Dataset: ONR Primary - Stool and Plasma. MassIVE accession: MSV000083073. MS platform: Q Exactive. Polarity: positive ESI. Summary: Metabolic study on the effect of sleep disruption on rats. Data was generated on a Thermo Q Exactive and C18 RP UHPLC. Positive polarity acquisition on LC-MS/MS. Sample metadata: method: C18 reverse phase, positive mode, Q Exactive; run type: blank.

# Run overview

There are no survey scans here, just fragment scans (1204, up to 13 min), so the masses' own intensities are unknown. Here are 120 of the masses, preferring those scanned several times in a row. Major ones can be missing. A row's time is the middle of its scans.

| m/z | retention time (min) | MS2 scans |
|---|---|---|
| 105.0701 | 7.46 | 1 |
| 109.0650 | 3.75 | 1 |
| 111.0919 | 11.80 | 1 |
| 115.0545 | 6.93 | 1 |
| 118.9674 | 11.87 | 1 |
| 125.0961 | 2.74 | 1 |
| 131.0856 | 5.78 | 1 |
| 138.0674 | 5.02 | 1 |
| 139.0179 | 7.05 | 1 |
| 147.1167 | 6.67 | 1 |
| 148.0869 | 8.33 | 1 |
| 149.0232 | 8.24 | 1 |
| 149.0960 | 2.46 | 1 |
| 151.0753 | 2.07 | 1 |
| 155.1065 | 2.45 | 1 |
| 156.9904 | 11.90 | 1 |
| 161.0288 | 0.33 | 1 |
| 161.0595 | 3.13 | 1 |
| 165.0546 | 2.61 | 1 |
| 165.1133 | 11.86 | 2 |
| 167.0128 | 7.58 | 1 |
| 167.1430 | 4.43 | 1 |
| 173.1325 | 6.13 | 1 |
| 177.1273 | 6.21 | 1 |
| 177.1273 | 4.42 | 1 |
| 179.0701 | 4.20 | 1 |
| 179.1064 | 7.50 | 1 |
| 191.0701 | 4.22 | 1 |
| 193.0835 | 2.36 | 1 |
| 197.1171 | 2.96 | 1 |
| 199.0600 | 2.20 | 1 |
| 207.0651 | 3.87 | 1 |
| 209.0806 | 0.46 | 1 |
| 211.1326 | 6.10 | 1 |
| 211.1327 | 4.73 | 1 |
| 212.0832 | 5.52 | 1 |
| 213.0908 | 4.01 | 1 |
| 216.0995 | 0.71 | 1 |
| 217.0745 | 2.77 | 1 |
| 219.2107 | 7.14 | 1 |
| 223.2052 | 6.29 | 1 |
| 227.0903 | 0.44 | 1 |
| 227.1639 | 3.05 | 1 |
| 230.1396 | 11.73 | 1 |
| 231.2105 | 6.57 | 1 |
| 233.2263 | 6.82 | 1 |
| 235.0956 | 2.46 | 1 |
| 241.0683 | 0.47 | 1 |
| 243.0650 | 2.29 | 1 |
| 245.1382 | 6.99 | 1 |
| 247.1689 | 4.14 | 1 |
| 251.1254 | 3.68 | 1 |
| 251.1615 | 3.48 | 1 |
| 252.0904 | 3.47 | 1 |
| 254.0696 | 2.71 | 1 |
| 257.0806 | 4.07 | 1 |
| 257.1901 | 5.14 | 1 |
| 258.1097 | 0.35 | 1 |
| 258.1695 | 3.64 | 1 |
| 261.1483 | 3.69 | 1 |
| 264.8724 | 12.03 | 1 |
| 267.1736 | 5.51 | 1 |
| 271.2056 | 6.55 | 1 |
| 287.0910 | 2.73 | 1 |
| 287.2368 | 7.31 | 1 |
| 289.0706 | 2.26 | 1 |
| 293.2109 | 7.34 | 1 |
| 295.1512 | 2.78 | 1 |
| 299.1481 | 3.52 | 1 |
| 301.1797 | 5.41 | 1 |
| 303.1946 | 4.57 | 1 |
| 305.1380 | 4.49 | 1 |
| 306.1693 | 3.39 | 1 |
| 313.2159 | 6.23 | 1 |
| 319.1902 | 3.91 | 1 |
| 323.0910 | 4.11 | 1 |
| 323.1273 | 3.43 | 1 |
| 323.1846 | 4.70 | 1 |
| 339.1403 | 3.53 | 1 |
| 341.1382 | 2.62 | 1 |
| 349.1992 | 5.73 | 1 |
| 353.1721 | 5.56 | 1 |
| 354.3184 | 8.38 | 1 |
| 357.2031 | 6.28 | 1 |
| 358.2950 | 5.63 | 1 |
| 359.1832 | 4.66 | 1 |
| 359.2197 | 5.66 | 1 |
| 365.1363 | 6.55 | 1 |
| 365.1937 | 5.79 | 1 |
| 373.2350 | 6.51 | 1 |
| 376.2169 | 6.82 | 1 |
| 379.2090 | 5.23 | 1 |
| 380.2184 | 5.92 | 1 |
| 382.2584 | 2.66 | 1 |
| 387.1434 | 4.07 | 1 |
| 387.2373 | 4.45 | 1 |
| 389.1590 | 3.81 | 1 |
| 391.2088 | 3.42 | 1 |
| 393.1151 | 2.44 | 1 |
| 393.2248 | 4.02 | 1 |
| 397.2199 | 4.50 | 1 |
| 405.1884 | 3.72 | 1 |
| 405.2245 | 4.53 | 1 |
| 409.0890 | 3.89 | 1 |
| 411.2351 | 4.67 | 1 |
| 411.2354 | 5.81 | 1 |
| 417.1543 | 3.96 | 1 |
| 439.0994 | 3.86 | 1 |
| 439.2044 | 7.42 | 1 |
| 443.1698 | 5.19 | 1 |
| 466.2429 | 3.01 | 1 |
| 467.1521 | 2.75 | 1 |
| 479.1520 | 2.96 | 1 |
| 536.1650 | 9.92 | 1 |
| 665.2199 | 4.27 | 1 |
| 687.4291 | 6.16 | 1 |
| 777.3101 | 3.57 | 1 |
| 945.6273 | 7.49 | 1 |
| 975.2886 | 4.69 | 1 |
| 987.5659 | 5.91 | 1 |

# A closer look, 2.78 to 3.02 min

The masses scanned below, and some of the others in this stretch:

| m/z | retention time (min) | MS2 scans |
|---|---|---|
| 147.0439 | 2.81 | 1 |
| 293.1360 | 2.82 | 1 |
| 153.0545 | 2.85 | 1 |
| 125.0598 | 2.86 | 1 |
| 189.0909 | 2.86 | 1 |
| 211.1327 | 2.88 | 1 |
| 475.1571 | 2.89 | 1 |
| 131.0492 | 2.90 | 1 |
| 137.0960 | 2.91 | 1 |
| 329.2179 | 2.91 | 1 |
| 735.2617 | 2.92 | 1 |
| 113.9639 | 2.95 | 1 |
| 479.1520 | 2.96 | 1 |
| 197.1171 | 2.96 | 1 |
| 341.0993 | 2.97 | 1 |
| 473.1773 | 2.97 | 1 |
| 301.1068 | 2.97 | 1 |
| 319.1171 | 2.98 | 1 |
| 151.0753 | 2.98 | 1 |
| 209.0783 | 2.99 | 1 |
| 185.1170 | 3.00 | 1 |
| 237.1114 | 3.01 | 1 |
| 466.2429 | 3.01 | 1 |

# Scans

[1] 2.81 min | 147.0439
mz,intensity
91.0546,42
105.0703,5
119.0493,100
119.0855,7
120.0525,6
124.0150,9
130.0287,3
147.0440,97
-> The ion is C9H7O2+.
Peak assignments: 147.0440: precursor | 119.0493: C8H7O+ loss of CO | 91.0546: C7H7+ loss of C2O2

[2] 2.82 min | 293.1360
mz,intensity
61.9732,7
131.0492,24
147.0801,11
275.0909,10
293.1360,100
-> Best ion formula, uncertain: C14H22NaO5+. This ion alone may not settle the call.
Peak assignments: 293.1360: precursor | 147.0801: C10H11O+ | 131.0492: C9H7O+

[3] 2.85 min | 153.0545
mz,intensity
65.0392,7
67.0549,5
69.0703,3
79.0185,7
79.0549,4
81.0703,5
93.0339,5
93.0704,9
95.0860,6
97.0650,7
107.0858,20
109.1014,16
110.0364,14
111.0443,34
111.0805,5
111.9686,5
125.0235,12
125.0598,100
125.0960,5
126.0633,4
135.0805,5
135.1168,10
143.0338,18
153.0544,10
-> Likely formula C8H8O3 ([M+H]+, ion C8H9O3+).
Peak assignments: 153.0544: precursor | 125.0598: C7H9O2+ loss of CO | 125.0235: C6H5O3+ loss of C2H4 | 111.0443: C6H7O2+ loss of C2H2O | 110.0364: C6H6O2+• | 97.0650: C6H9O+ loss of C2O2 | 93.0339: C6H5O+ loss of C2H4O2 | 81.0703: C6H9+ loss of C2O3 | 79.0185: C5H3O+ loss of C3H6O2 | 67.0549: C5H7+ loss of C3H2O3 | 65.0392: C5H5+ loss of C3H4O3

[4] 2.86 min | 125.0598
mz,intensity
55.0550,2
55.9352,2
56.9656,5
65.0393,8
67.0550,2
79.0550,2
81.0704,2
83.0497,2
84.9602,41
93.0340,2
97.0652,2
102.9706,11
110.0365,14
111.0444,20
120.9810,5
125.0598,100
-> The ion is C7H9O2+.

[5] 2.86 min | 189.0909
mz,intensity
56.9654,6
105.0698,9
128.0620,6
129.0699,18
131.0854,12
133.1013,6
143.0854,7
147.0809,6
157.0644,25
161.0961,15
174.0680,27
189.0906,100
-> The ion is C12H13O2+.
Peak assignments: 189.0906: precursor | 174.0680: C11H10O2+• | 161.0961: C11H13O+ loss of CO | 157.0644: C11H9O+ loss of CH4O | 147.0809: C10H11O+ loss of C2H2O | 143.0854: C11H11+ loss of CH2O2 | 133.1013: C10H13+ loss of C2O2 | 131.0854: C10H11+ loss of C2H2O2 | 129.0699: C10H9+ loss of C2H4O2 | 128.0620: C10H8+• | 105.0698: C8H9+ loss of C4H4O2

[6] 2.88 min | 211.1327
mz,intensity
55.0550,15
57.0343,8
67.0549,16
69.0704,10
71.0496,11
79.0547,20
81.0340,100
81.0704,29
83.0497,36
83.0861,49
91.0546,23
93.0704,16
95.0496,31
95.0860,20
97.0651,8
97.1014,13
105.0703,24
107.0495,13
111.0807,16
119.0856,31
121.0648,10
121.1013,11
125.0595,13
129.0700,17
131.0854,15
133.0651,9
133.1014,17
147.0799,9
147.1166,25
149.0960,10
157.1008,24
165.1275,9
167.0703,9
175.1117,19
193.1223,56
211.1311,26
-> The ion is C12H19O3+.
Peak assignments: 211.1311: precursor | 193.1223: C12H17O2+ loss of H2O | 175.1117: C12H15O+ loss of 2 H2O | 167.0703: C9H11O3+ loss of C3H8 | 165.1275: C11H17O+ loss of CH2O2 | 157.1008: C12H13+ loss of 3 H2O | 149.0960: C10H13O+ loss of C2H6O2 | 147.1166: C11H15+ loss of CH2O2 + H2O | 147.0799: C10H11O+ | 133.1014: C10H13+ loss of C2H6O3 | 133.0651: C9H9O+ | 131.0854: C10H11+ | 129.0700: C10H9+ | 125.0595: C7H9O2+ loss of C5H10O | 121.1013: C9H13+ loss of C3H6O3 | 121.0648: C8H9O+ loss of C4H10O2 | 119.0856: C9H11+ loss of C3H8O3 | 111.0807: C7H11O+ | 107.0495: C7H7O+ | 105.0703: C8H9+ | 97.1014: C7H13+ | 97.0651: C6H9O+ | 95.0860: C7H11+ | 95.0496: C6H7O+ | 93.0704: C7H9+ | 91.0546: C7H7+ | 83.0861: C6H11+ | 83.0497: C5H7O+ | 81.0704: C6H9+ | 81.0340: C5H5O+ | 79.0547: C6H7+ | 71.0496: C4H7O+ | 69.0704: C5H9+ | 67.0549: C5H7+ | 57.0343: C3H5O+ | 55.0550: C4H7+
Candidates for C12H18O3 [M+H]+, with the chance of each: 2-furan-octanoic acid, O=C(O)CCCCCCCc1ccco1 (0.29) | something else (0.71)

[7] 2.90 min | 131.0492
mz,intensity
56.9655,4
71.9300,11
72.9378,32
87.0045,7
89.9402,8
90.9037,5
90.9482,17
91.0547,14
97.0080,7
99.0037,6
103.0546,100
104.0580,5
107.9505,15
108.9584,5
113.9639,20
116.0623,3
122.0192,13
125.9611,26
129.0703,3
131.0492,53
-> The ion is C9H7O+.

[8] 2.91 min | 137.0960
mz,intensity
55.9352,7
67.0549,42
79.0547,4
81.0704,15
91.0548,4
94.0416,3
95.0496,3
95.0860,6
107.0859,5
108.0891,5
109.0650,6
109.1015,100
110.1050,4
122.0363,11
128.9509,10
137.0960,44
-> The ion is C9H13O+.
Peak assignments: 137.0960: precursor | 109.1015: C8H13+ loss of CO | 109.0650: C7H9O+ loss of C2H4 | 107.0859: C8H11+ loss of CH2O | 95.0860: C7H11+ loss of C2H2O | 91.0548: C7H7+ loss of C2H6O | 81.0704: C6H9+ loss of C3H4O | 79.0547: C6H7+ loss of C3H6O | 67.0549: C5H7+ loss of C4H6O

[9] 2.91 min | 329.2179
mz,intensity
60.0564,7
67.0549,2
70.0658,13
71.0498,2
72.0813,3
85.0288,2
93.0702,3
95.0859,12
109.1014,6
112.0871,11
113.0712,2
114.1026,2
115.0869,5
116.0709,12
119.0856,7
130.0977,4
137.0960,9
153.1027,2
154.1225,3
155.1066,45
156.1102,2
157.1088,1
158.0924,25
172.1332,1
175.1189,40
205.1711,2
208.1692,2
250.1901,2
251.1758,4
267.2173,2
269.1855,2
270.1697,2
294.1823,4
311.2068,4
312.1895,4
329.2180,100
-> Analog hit: a known compound | CCCC=CC(=O)NC(CCCNC(=N)N)C(=O)O | [M+H]+ | delta +58.0419 | +C3H6O. So [M+H]+ of C15H28N4O4. Treat the relationship as a lead only.
Peak assignments: 329.2180: precursor | 251.1758: C14H23N2O2+ loss of CH6N2O2 | 175.1189: C6H15N4O2+ | 158.0924: C6H12N3O2+ | 155.1066: C9H15O2+ | 137.0960: C9H13O+ | 130.0977: C5H12N3O+ | 116.0709: C5H10NO2+ | 115.0869: C5H11N2O+ | 114.1026: C5H12N3+ | 113.0712: C5H9N2O+ | 112.0871: C5H10N3+ | 72.0813: C4H10N+ | 70.0658: C4H8N+

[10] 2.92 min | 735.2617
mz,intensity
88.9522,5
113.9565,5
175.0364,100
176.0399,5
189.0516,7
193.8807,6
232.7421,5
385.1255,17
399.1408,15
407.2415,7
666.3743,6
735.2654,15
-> Best ion formula, uncertain: C37H44NaO14+.
Peak assignments: 735.2654: precursor | 407.2415: C21H36NaO6+ | 385.1255: C19H22NaO7+ | 175.0364: C8H8NaO3+
Candidates for C37H44O14 [M+Na]+, with the chance of each: COc1cc(C(O)C(CO)Oc2ccc(C(O)C(CO)Oc3ccc(C(O)C(CO)c4ccc(O)c(OC)c4)cc3OC)cc2OC)ccc1O (0.13) | something else (0.87)

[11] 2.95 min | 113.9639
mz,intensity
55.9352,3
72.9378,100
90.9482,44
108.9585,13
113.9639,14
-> Probably not a sample metabolite as such: iron adduct ion, FeC2H4NO+.

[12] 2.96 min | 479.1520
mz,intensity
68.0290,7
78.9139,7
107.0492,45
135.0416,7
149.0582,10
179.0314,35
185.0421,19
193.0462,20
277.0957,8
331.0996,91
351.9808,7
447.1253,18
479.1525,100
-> Likely formula C21H28O11 ([M+Na]+, ion C21H28NaO11+).

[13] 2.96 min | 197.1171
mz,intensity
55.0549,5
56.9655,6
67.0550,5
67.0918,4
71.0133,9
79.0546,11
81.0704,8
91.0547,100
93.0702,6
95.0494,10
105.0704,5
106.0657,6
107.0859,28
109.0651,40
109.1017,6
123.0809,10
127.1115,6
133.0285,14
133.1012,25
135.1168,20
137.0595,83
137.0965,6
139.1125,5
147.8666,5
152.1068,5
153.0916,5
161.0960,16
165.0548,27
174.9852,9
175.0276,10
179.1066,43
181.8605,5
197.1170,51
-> The ion is C11H17O3+.
Peak assignments: 197.1170: precursor | 179.1066: C11H15O2+ loss of H2O | 161.0960: C11H13O+ loss of 2 H2O | 153.0916: C9H13O2+ loss of C2H4O | 139.1125: C9H15O+ loss of C2H2O2 | 137.0965: C9H13O+ loss of C2H4O2 | 137.0595: C8H9O2+ loss of C3H8O | 135.1168: C10H15+ loss of CH2O3 | 133.1012: C10H13+ loss of CH2O2 + H2O | 127.1115: C8H15O+ loss of C3H2O2 | 123.0809: C8H11O+ loss of C3H6O2 | 109.1017: C8H13+ loss of C3H4O3 | 109.0651: C7H9O+ loss of C4H8O2 | 107.0859: C8H11+ loss of C3H6O3 | 105.0704: C8H9+ loss of C3H8O3 | 95.0494: C6H7O+ | 93.0702: C7H9+ | 91.0547: C7H7+ | 81.0704: C6H9+ | 79.0546: C6H7+ | 71.0133: C3H3O2+ | 67.0550: C5H7+ | 55.0549: C4H7+

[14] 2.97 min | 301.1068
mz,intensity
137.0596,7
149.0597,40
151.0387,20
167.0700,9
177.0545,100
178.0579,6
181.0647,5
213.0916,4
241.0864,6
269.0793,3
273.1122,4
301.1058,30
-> The ion is C17H17O5+.
Peak assignments: 301.1058: precursor | 273.1122: C16H17O4+ loss of CO | 241.0864: C15H13O3+ loss of C2H4O2 | 213.0916: C14H13O2+ loss of C3H4O3 | 181.0647: C13H9O+ | 177.0545: C10H9O3+ | 167.0700: C9H11O3+ | 151.0387: C8H7O3+ | 149.0597: C9H9O2+ | 137.0596: C8H9O2+

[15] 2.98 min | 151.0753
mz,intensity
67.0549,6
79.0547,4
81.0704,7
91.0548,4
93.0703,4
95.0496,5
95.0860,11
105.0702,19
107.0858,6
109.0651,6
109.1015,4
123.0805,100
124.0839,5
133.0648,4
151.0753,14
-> The ion is C9H11O2+.
Peak assignments: 151.0753: precursor | 123.0805: C8H11O+ loss of CO | 109.0651: C7H9O+ loss of C2H2O | 107.0858: C8H11+ loss of CO2 | 105.0702: C8H9+ loss of CH2O2 | 95.0860: C7H11+ loss of C2O2 | 95.0496: C6H7O+ loss of C3H4O | 91.0548: C7H7+ loss of C2H4O2 | 81.0704: C6H9+ loss of C3H2O2 | 79.0547: C6H7+ loss of C3H4O2 | 67.0549: C5H7+ loss of C4H4O2

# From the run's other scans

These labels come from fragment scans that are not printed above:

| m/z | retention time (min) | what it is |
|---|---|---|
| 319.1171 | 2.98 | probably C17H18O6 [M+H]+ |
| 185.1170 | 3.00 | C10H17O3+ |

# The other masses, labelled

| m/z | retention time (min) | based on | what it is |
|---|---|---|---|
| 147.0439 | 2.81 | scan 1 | C9H7O2+ |
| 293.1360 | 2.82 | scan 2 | tentatively C14H22NaO5+ |
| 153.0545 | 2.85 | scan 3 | probably C8H8O3 [M+H]+ |
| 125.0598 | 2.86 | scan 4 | probably C7H9O2+ |
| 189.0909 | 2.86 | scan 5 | C12H13O2+ |
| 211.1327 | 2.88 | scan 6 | C12H19O3+ |
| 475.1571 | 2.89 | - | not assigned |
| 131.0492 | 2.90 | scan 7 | probably C9H7O+ |
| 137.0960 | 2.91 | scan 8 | C9H13O+ |
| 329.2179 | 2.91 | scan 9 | probably C15H28N4O4 [M+H]+ |
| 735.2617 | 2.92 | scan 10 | tentatively C37H44NaO14+ |
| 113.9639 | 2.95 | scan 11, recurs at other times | probably an iron adduct ion (perhaps background, or a peak's tail) |
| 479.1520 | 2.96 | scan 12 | probably C21H28O11 [M+Na]+ |
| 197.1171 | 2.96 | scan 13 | C11H17O3+ |
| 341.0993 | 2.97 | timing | probably [M+Na]+ of the molecule that gives 319.1171 (C17H18O6) |
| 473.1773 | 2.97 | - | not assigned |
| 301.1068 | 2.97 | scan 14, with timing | probably [M+H-H2O]+ of the molecule that gives 319.1171 (C17H18O6) |
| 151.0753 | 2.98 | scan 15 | C9H11O2+ |
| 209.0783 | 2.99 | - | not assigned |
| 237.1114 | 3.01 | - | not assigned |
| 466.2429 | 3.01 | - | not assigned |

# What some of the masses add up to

- At 2.98 min, 3 masses probably come from one molecule, C17H18O6: 319.1171 [M+H]+, 341.0993 [M+Na]+ and 301.1068 [M+H-H2O]+.